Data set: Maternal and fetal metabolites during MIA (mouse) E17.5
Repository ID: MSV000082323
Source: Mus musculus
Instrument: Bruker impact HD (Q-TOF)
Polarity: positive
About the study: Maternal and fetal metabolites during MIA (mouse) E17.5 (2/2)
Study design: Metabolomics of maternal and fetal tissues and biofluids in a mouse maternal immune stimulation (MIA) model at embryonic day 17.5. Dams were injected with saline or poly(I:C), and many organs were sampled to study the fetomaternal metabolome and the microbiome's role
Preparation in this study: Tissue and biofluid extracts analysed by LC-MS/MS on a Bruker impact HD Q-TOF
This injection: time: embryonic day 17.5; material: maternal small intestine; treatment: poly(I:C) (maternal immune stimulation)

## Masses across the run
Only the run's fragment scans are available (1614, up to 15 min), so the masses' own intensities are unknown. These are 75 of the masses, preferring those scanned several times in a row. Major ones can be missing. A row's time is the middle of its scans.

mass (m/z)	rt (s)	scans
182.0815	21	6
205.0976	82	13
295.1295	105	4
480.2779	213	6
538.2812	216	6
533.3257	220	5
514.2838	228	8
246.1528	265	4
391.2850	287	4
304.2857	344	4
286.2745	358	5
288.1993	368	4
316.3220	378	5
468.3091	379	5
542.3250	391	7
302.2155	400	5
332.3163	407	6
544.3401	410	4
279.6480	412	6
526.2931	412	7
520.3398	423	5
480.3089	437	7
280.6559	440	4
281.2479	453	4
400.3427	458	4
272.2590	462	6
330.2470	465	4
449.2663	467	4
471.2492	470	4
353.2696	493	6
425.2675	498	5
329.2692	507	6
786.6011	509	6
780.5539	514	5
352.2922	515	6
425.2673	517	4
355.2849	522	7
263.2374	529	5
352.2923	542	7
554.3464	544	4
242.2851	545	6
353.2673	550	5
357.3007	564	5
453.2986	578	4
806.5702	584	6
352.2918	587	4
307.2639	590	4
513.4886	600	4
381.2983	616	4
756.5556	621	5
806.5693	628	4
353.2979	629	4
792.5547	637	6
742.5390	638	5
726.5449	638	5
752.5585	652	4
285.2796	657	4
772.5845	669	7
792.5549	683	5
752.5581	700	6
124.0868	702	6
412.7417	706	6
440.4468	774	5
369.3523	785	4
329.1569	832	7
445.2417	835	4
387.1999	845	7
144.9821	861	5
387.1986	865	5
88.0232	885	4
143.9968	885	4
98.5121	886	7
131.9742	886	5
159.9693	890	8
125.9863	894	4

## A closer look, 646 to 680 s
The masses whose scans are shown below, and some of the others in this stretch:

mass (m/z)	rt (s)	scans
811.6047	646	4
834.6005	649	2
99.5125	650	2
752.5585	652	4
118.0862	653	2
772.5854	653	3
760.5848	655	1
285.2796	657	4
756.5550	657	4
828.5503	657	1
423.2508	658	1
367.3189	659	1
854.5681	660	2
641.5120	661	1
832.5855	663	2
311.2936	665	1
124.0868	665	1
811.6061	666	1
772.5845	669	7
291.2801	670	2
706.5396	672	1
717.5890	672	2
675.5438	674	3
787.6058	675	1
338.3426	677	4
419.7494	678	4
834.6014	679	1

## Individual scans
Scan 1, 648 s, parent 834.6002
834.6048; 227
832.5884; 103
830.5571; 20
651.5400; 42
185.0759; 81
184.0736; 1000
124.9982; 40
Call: Lipid: PC 40:6 (C48H84NO8P, [M+H]+).
Annotated peaks: m/z 834.6048 C48H85NO8P+ precursor | m/z 184.0736 C5H15NO4P+

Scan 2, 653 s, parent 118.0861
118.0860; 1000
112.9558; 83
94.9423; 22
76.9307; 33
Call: Ion formula C5H12NO2+; adduct and structure open. A better scan would help confirm this.

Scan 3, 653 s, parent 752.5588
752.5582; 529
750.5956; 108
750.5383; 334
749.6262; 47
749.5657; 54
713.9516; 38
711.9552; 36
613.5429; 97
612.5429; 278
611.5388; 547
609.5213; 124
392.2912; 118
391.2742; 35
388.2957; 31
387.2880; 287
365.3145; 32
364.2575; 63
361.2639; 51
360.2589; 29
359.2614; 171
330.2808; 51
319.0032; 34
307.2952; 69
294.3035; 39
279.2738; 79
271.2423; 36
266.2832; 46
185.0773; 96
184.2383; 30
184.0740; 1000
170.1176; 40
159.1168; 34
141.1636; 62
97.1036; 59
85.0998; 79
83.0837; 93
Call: Ion formula C43H79NO7P+; adduct and structure open. Confidence 0.92. Likely class: Glycerophospholipids. A better scan would help confirm this.
Annotated peaks: m/z 752.5582 C43H79NO7P+ precursor | m/z 611.5388 C41H71O3+ | m/z 609.5213 C34H74O6P+ | m/z 392.2912 C20H43NO4P+ | m/z 387.2880 C25H39O3+ | m/z 359.2614 C26H33N+• | m/z 266.2832 C18H36N+ | m/z 184.0740 C5H15NO4P+ | m/z 170.1176 C9H16NO2+ | m/z 141.1636 C10H21+

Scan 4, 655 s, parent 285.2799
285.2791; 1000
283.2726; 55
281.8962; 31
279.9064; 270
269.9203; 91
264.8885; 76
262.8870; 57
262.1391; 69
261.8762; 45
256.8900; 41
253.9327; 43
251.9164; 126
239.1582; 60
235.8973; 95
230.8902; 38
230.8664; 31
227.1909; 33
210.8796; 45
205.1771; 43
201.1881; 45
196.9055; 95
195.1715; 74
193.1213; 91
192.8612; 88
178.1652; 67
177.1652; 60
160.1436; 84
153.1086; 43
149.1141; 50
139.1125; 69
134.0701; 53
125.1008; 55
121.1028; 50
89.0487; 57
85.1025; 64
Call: Ion formula probably C18H37O2+. A better scan would help confirm this.

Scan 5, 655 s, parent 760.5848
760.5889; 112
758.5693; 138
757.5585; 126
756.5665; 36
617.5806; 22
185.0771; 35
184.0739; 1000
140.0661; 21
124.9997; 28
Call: Fragments are those of a phosphatidylcholine. Mass fits PC 34:1, C42H82NO8P, as [M+H]+. Only the total of carbons and double bonds is known.
Annotated peaks: m/z 760.5889 C42H83NO8P+ precursor | m/z 184.0739 C5H15NO4P+

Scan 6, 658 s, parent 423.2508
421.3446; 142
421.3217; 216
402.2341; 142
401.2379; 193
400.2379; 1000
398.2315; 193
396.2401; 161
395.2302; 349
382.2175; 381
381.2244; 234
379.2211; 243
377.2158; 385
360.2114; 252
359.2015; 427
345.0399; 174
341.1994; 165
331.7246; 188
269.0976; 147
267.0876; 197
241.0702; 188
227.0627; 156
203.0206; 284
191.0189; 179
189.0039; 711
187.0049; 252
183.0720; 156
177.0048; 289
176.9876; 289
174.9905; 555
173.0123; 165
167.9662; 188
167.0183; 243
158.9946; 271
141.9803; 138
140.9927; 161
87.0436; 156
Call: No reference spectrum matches. No confident formula. Losses from the precursor: HCN to 396.2401. Fragments with one fitting formula: 87.0436 C4H7O2+.

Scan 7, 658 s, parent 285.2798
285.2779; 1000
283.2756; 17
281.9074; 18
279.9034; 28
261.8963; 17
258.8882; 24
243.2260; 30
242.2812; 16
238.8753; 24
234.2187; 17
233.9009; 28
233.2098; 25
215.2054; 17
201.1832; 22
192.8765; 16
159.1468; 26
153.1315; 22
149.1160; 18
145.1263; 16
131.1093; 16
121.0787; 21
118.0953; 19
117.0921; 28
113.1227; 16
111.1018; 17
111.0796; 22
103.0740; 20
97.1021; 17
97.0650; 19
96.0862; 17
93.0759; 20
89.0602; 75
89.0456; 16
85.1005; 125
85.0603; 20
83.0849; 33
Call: Ion formula probably C18H37O2+.

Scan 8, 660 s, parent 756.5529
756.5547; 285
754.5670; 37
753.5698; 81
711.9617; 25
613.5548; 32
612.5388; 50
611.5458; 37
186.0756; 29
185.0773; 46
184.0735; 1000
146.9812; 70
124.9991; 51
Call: Likely formula C42H78NO8P ([M+H]+, ion C42H79NO8P+). Confidence 0.95. Likely class: Glycerophospholipids.
Annotated peaks: m/z 756.5547 C42H79NO8P+ precursor | m/z 184.0735 C5H15NO4P+ | m/z 124.9991 C2H6O4P+

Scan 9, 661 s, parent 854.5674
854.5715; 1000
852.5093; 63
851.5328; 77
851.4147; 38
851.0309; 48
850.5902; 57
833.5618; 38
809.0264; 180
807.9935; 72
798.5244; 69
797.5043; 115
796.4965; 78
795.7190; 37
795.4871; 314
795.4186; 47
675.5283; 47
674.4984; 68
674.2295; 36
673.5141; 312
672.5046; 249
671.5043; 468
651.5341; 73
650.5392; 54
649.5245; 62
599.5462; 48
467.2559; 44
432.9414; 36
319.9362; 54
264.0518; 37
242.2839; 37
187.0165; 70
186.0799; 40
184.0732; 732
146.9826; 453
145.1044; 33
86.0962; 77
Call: Ion formula C48H82NNaO8P+; adduct and structure open. Confidence 0.97. Likely class: Glycerophospholipids.
Annotated peaks: m/z 854.5715 C48H82NNaO8P+ precursor | m/z 671.5043 C45H67O4+ | m/z 242.2839 C16H36N+ | m/z 146.9826 C2H5NaO4P+ | m/z 86.0962 C5H12N+

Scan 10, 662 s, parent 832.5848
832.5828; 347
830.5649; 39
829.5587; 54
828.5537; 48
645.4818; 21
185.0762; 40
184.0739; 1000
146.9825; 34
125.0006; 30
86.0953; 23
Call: Likely formula C48H82NO8P ([M+H]+, ion C48H83NO8P+). Confidence 0.98. Likely class: Glycerophospholipids.
Annotated peaks: m/z 832.5828 C48H83NO8P+ precursor | m/z 184.0739 C5H15NO4P+

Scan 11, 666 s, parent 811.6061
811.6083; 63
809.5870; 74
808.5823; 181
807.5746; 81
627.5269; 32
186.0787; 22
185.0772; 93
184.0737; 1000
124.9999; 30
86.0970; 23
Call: Lipid PC 38:4 (C46H84NO8P, [M+H]+); chains and positions are not fixed. The selected precursor is its M+1 isotope peak. Confidence 0.91.

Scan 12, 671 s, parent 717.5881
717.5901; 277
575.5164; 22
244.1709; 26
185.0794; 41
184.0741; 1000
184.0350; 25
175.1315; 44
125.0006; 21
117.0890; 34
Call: SM 35:1;O2, C40H81N2O6P, [M+H]+; sphingomyelin by its class-specific fragments.
Annotated peaks: m/z 717.5901 C40H82N2O6P+ precursor | m/z 184.0741 C5H15NO4P+

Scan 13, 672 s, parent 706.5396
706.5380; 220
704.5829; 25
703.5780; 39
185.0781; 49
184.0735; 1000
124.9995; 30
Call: Fragments are those of a phosphatidylcholine. Mass fits PC 30:0, C38H76NO8P, as [M+H]+.
Annotated peaks: m/z 706.5380 C38H77NO8P+ precursor | m/z 184.0735 C5H15NO4P+

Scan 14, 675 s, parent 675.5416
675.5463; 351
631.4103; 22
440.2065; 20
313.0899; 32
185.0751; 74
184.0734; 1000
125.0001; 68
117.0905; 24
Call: Fragments are those of a sphingomyelin. Mass fits SM 32:1;O2, C37H75N2O6P, as [M+H]+.
Annotated peaks: m/z 675.5463 C37H76N2O6P+ precursor | m/z 184.0734 C5H15NO4P+ | m/z 125.0001 C2H6O4P+

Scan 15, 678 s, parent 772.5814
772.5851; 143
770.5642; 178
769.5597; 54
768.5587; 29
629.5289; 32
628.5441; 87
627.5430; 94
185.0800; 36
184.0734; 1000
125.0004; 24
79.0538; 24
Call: Ion formula probably C43H83NO8P+.
Annotated peaks: m/z 772.5851 C43H83NO8P+ precursor | m/z 628.5441 C37H75NO4P+ | m/z 184.0734 C5H15NO4P+

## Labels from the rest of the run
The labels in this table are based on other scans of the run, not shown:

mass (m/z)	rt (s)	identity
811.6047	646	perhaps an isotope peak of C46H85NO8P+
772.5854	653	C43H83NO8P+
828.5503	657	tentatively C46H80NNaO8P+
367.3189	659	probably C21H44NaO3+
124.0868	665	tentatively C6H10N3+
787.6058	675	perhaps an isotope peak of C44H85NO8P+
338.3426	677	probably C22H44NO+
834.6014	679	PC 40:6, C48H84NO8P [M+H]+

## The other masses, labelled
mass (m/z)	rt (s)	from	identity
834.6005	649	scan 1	PC 40:6, C48H84NO8P [M+H]+
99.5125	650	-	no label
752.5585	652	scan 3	probably C43H79NO7P+
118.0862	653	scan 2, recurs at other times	probably C5H12NO2+ (perhaps background, or a peak's tail)
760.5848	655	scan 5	PC 34:1, C42H82NO8P [M+H]+
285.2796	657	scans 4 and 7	tentatively C18H37O2+
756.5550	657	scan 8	probably C42H78NO8P [M+H]+
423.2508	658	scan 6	no label
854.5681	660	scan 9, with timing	probably [M+Na]+ of the molecule that gives 832.5855 (C48H82NO8P)
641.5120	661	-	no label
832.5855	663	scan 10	probably C48H82NO8P [M+H]+
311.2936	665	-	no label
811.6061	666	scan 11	perhaps an isotope peak of C46H85NO8P+
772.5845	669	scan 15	tentatively C43H83NO8P+
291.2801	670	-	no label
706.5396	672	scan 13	PC 30:0, C38H76NO8P [M+H]+
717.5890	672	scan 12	SM 35:1;O2, C40H81N2O6P [M+H]+
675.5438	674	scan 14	SM 32:1;O2, C37H75N2O6P [M+H]+
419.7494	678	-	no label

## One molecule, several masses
- At 663 s, 2 masses probably come from one molecule, C48H82NO8P: 832.5855 [M+H]+ and 854.5681 [M+Na]+.